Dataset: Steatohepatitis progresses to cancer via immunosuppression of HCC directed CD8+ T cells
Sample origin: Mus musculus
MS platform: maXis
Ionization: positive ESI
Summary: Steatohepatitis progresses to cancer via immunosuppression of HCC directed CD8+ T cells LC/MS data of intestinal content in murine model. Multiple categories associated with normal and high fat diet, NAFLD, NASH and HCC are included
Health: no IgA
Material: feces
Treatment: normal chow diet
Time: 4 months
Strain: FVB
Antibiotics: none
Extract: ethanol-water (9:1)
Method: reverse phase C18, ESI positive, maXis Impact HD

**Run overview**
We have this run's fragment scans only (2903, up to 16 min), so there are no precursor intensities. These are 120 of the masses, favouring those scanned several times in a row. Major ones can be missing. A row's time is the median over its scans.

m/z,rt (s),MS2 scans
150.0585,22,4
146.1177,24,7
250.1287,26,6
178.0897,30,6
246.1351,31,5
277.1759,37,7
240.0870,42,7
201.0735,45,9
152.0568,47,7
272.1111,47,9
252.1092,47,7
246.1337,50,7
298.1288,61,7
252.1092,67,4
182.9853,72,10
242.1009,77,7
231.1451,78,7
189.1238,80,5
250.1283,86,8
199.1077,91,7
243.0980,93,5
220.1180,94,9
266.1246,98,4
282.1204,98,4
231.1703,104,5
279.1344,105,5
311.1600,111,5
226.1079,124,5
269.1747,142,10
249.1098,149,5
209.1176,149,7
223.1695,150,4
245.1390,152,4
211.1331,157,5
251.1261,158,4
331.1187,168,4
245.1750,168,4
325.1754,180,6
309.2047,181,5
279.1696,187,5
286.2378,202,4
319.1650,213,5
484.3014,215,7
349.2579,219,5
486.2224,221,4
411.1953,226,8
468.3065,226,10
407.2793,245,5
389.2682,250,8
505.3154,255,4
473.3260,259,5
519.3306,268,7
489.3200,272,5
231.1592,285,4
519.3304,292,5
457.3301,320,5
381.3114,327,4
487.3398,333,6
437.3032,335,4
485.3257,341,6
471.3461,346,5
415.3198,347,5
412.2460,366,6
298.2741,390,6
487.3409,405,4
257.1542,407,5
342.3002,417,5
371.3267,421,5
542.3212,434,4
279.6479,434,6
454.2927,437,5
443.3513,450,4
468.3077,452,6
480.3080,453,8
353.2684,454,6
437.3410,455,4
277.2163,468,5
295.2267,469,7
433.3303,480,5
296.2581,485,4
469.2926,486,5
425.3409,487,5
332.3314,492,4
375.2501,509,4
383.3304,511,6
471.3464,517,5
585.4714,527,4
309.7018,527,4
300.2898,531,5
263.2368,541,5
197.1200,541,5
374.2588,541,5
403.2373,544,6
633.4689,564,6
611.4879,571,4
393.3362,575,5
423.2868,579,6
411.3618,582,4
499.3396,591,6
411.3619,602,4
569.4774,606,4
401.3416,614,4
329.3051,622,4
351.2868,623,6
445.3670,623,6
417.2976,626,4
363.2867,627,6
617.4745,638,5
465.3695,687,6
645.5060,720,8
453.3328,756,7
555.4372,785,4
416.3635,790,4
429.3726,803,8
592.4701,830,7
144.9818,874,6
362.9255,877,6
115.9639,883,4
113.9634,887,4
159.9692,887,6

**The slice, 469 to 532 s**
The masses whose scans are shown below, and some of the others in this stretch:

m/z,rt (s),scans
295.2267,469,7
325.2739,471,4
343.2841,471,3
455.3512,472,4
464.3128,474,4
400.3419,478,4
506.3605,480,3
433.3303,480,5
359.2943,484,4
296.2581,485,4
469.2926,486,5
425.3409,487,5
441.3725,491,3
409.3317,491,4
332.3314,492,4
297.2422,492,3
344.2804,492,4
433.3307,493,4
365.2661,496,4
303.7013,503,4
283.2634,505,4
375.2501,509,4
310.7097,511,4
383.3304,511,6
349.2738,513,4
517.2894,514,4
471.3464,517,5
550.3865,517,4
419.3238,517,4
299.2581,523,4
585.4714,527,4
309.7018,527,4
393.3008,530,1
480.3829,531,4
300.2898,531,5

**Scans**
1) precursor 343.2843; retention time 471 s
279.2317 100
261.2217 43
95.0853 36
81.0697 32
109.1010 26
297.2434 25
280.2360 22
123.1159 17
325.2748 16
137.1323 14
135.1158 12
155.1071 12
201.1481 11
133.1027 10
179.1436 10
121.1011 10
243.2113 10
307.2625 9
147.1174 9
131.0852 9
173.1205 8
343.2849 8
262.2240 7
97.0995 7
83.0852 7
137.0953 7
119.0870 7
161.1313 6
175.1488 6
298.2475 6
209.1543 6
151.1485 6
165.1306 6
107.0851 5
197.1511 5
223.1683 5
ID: Ion formula C20H39O4+; adduct and structure open. Estimated probability 1.00. Class: Fatty Acyls.
Assigned peaks:
  81.0697 C6H9+
  83.0852 C6H11+
  95.0853 C7H11+
  107.0851 C8H11+
  109.1010 C8H13+
  121.1011 C9H13+
  123.1159 C9H15+
  131.0852 C10H11+
  137.0953 C9H13O+
  137.1323 C10H17+
  147.1174 C11H15+
  151.1485 C11H19+
  155.1071 C9H15O2+
  175.1488 C13H19+
  179.1436 C12H19O+
  201.1481 C11H21O3+
  243.2113 C18H27+
  261.2217 C18H29O+
  279.2317 C18H31O2+
  297.2434 C18H33O3+
  307.2625 C20H35O2+
  343.2849 C20H39O4+ (precursor)

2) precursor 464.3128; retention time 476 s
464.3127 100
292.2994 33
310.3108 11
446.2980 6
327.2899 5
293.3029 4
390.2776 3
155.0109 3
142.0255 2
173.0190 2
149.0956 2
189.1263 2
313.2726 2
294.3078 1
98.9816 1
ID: C23H47NO6P+; most likely C23H46NO6P as [M+H]+. No structure assigned. Estimated probability 0.94. Class: Glycerophospholipids.
Assigned peaks:
  142.0255 C2H9NO4P+
  149.0956 C10H13O+
  155.0109 C3H8O5P+
  292.2994 C20H38N+
  310.3108 C20H40NO+
  313.2726 C19H37O3+
  327.2899 C20H39O3+
  390.2776 C20H41NO4P+
  464.3127 C23H47NO6P+ (precursor)
Chance of each structure for C23H46NO6P [M+H]+:
  CCCCCC=CCC=CCCCCCCCCNCCOP(=O)(O)OCC(O)CO (in silico), p=14%
  none of these, p=86%

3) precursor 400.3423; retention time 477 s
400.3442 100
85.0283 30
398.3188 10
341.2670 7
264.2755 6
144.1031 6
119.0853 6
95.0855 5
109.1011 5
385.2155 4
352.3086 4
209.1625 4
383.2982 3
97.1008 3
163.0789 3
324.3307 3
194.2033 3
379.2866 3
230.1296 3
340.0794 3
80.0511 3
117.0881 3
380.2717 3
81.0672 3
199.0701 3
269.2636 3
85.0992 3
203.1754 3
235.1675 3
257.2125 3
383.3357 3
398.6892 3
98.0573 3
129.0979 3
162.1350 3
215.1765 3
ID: Level 3: CAR 16:0 | C23H45NO4 | [M+H]+.
Assigned peaks:
  85.0283 C4H5O2+
  95.0855 C7H11+
  97.1008 C7H13+
  109.1011 C8H13+
  119.0853 C9H11+
  400.3442 C23H46NO4+ (precursor)

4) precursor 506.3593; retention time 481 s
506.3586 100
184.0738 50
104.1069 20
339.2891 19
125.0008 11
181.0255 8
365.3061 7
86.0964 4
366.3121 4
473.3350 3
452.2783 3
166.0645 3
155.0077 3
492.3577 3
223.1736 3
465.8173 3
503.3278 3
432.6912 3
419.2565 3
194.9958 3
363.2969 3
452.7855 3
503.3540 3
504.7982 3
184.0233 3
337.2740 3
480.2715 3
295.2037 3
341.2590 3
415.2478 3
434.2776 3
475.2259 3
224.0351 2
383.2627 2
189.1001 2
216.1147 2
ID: C26H53NO6P+; most likely C26H52NO6P as [M+H]+. No structure assigned. Estimated probability 0.90. Class: Glycerophospholipids.
Assigned peaks:
  86.0964 C5H12N+
  104.1069 C5H14NO+
  166.0645 C12H8N+
  181.0255 C5H10O5P+
  184.0738 C5H15NO4P+
  295.2037 C14H32O4P+
  337.2740 C21H37O3+
  339.2891 C21H39O3+
  365.3061 C23H41O3+
  366.3121 C19H45NO3P+
  419.2565 C21H40O6P+
  506.3586 C26H53NO6P+ (precursor)

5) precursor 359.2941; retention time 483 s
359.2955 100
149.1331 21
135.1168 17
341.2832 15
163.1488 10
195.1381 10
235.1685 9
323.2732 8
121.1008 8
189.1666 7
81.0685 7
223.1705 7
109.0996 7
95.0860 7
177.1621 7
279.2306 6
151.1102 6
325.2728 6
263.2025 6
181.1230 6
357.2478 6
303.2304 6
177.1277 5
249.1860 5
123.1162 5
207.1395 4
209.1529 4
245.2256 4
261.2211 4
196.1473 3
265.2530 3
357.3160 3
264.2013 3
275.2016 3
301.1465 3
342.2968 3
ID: Ion formula C24H39O2+; adduct and structure open. Estimated probability 1.00. Class: Steroids and steroid derivatives.
Assigned peaks:
  95.0860 C7H11+
  121.1008 C9H13+
  123.1162 C9H15+
  135.1168 C10H15+
  149.1331 C11H17+
  163.1488 C12H19+
  177.1277 C12H17O+
  181.1230 C11H17O2+
  195.1381 C12H19O2+
  209.1529 C13H21O2+
  235.1685 C15H23O2+
  245.2256 C18H29+
  261.2211 C18H29O+
  265.2530 C18H33O+
  323.2732 C24H35+
  341.2832 C24H37O+
  359.2955 C24H39O2+ (precursor)

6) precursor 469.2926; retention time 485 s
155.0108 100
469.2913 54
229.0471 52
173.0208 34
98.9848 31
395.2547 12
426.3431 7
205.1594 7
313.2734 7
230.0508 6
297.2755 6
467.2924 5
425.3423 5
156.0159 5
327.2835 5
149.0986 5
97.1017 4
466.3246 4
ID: [M+H]+ of LPG O-16:1, C22H45O8P. Estimated probability 0.91.
Assigned peaks:
  97.1017 C7H13+
  98.9848 H4O4P+
  155.0108 C3H8O5P+
  173.0208 C3H10O6P+
  205.1594 C14H21O+
  229.0471 C6H14O7P+
  313.2734 C19H37O3+
  395.2547 C19H40O6P+
  469.2913 C22H46O8P+ (precursor)

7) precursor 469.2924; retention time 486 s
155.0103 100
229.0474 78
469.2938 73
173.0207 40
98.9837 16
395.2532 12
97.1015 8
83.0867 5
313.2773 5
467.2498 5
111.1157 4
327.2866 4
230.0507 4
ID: [M+H]+ of LPG O-16:1, C22H45O8P. Estimated probability 0.92.
Assigned peaks:
  97.1015 C7H13+
  98.9837 H4O4P+
  155.0103 C3H8O5P+
  173.0207 C3H10O6P+
  229.0474 C6H14O7P+
  469.2938 C22H46O8P+ (precursor)

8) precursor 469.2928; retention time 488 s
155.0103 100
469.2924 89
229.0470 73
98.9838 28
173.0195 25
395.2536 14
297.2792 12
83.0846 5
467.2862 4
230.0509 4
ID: [M+H]+ of LPG O-16:1, C22H45O8P. Estimated probability 0.93.
Assigned peaks:
  83.0846 C6H11+
  98.9838 H4O4P+
  155.0103 C3H8O5P+
  229.0470 C6H14O7P+
  297.2792 C19H37O2+

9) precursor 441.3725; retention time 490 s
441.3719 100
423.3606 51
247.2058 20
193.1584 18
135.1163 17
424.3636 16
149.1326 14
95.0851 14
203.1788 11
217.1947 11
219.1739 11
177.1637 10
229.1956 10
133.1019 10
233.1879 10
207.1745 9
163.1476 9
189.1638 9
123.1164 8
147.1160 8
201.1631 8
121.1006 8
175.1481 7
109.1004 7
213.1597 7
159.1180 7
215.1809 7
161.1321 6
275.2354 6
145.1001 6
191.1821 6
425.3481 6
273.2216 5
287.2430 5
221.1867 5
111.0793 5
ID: Level 3: C30H48O2 | [M+H]+ | Soyaspongenol C or isomer | CC1(C)C=CC2(C)CCC3(C)C(=CCC4C5(C)CCC(O)C(C)(CO)C5CCC43C)C2C1. (Lipids and lipid-like molecules > Prenol lipids).
Assigned peaks:
  95.0851 C7H11+
  109.1004 C8H13+
  121.1006 C9H13+
  123.1164 C9H15+
  133.1019 C10H13+
  135.1163 C10H15+
  145.1001 C11H13+
  147.1160 C11H15+
  149.1326 C11H17+
  161.1321 C12H17+
  163.1476 C12H19+
  175.1481 C13H19+
  177.1637 C13H21+
  189.1638 C14H21+
  201.1631 C15H21+
  203.1788 C15H23+
  217.1947 C16H25+
  219.1739 C15H23O+
  229.1956 C17H25+
  247.2058 C17H27O+
  423.3606 C30H47O+
  441.3719 C30H49O2+ (precursor)

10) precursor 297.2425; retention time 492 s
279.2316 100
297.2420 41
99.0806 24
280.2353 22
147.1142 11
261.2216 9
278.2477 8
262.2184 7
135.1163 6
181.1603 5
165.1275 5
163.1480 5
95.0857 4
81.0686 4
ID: C18H33O3+; most likely C18H32O3 as [M+H]+. No structure assigned. Estimated probability 0.93. Class: Fatty Acyls.
Assigned peaks:
  95.0857 C7H11+
  99.0806 C6H11O+
  135.1163 C10H15+
  163.1480 C12H19+
  165.1275 C11H17O+
  261.2216 C18H29O+
  279.2316 C18H31O2+
  297.2420 C18H33O3+ (precursor)

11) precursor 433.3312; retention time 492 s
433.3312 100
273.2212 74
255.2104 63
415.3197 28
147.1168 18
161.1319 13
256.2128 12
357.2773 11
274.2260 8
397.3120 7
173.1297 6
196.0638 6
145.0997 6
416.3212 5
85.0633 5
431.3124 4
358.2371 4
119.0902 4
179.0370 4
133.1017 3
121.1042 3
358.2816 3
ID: C27H45O4+; most likely C27H44O4 as [M+H]+. No structure assigned. Estimated probability 0.95.
Assigned peaks:
  133.1017 C10H13+
  147.1168 C11H15+
  161.1319 C12H17+
  255.2104 C19H27+
  273.2212 C19H29O+
  357.2773 C24H37O2+
  415.3197 C27H43O3+
  433.3312 C27H45O4+ (precursor)

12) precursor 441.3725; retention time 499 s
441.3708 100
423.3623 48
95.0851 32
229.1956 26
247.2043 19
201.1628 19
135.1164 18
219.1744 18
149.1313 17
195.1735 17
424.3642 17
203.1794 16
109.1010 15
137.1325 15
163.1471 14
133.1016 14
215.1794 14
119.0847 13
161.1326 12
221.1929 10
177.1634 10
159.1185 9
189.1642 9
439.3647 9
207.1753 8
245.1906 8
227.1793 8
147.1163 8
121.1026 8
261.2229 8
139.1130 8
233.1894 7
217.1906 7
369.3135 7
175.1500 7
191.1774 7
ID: Ion formula C30H49O2+; adduct and structure open. Estimated probability 1.00. Class: Prenol lipids.
Assigned peaks:
  95.0851 C7H11+
  109.1010 C8H13+
  119.0847 C9H11+
  133.1016 C10H13+
  135.1164 C10H15+
  137.1325 C10H17+
  147.1163 C11H15+
  161.1326 C12H17+
  163.1471 C12H19+
  177.1634 C13H21+
  189.1642 C14H21+
  195.1735 C13H23O+
  201.1628 C15H21+
  203.1794 C15H23+
  215.1794 C16H23+
  219.1744 C15H23O+
  227.1793 C17H23+
  229.1956 C17H25+
  233.1894 C16H25O+
  245.1906 C17H25O+
  423.3623 C30H47O+

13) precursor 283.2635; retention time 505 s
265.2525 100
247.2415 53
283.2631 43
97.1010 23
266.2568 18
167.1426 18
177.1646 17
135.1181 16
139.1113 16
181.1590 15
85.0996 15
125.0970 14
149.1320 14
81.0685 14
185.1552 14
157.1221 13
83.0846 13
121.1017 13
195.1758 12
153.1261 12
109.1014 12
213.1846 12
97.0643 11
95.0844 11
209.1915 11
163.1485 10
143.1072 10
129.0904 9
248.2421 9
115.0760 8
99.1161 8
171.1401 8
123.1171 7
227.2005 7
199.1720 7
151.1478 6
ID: Ion formula C18H35O2+; adduct and structure open. Estimated probability 1.00.
Assigned peaks:
  83.0846 C6H11+
  97.0643 C6H9O+
  97.1010 C7H13+
  99.1161 C7H15+
  109.1014 C8H13+
  115.0760 C6H11O2+
  121.1017 C9H13+
  123.1171 C9H15+
  125.0970 C8H13O+
  129.0904 C7H13O2+
  139.1113 C9H15O+
  143.1072 C8H15O2+
  149.1320 C11H17+
  151.1478 C11H19+
  157.1221 C9H17O2+
  167.1426 C11H19O+
  181.1590 C12H21O+
  213.1846 C13H25O2+
  227.2005 C14H27O2+
  247.2415 C18H31+
  265.2525 C18H33O+
  283.2631 C18H35O2+ (precursor)

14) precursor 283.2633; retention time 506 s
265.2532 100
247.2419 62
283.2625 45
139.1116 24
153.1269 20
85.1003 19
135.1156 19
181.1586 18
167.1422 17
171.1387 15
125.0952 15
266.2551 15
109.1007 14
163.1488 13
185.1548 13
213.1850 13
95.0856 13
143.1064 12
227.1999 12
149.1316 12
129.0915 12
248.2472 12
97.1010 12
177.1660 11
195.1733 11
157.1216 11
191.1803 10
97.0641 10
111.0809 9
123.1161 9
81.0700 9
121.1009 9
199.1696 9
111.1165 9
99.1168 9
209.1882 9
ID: Ion formula C18H35O2+; adduct and structure open. Estimated probability 1.00.
Assigned peaks:
  81.0700 C6H9+
  85.1003 C6H13+
  95.0856 C7H11+
  97.0641 C6H9O+
  97.1010 C7H13+
  99.1168 C7H15+
  109.1007 C8H13+
  111.0809 C7H11O+
  111.1165 C8H15+
  121.1009 C9H13+
  123.1161 C9H15+
  125.0952 C8H13O+
  129.0915 C7H13O2+
  139.1116 C9H15O+
  143.1064 C8H15O2+
  149.1316 C11H17+
  153.1269 C10H17O+
  157.1216 C9H17O2+
  167.1422 C11H19O+
  171.1387 C10H19O2+
  181.1586 C12H21O+
  195.1733 C13H23O+
  199.1696 C12H23O2+
  213.1850 C13H25O2+
  227.1999 C14H27O2+
  247.2419 C18H31+
  265.2532 C18H33O+
  283.2625 C18H35O2+ (precursor)

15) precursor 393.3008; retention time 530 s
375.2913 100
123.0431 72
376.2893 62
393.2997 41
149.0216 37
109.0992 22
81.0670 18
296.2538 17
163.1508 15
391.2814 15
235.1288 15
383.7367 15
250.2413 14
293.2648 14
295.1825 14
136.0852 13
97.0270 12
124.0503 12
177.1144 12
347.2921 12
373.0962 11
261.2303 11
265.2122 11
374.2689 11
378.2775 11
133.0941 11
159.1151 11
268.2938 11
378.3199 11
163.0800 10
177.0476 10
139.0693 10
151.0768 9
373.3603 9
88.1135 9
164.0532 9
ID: Ion formula probably C24H41O4+. A better scan would help confirm this. Much of the strong signal is not assigned to this ion.

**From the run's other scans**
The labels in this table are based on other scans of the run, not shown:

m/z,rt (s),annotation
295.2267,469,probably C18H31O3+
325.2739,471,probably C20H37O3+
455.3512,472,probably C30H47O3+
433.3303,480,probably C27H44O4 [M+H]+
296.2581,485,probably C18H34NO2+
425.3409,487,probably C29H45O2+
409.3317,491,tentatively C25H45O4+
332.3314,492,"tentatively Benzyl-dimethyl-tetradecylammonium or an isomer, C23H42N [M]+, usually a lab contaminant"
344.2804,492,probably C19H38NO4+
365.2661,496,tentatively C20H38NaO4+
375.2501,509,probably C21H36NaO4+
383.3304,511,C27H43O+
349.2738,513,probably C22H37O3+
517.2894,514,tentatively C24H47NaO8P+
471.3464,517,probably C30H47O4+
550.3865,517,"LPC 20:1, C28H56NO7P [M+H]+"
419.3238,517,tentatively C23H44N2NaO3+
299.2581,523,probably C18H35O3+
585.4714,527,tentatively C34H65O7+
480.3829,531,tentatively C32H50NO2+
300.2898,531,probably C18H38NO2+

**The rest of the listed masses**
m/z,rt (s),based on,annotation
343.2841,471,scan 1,C20H39O4+
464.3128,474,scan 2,probably C23H46NO6P [M+H]+
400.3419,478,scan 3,"CAR 16:0, C23H45NO4 [M+H]+"
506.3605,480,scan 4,probably C26H52NO6P [M+H]+
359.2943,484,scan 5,C24H39O2+
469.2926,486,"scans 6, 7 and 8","LPG O-16:1, C22H45O8P [M+H]+"
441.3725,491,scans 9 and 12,"tentatively Soyaspongenol C or an isomer, C30H48O2 [M+H]+"
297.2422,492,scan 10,probably C18H32O3 [M+H]+
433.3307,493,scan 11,probably C27H44O4 [M+H]+
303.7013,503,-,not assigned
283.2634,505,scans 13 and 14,C18H35O2+
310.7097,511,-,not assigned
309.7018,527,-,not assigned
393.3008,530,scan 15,tentatively C24H41O4+ (the spectrum may be mixed)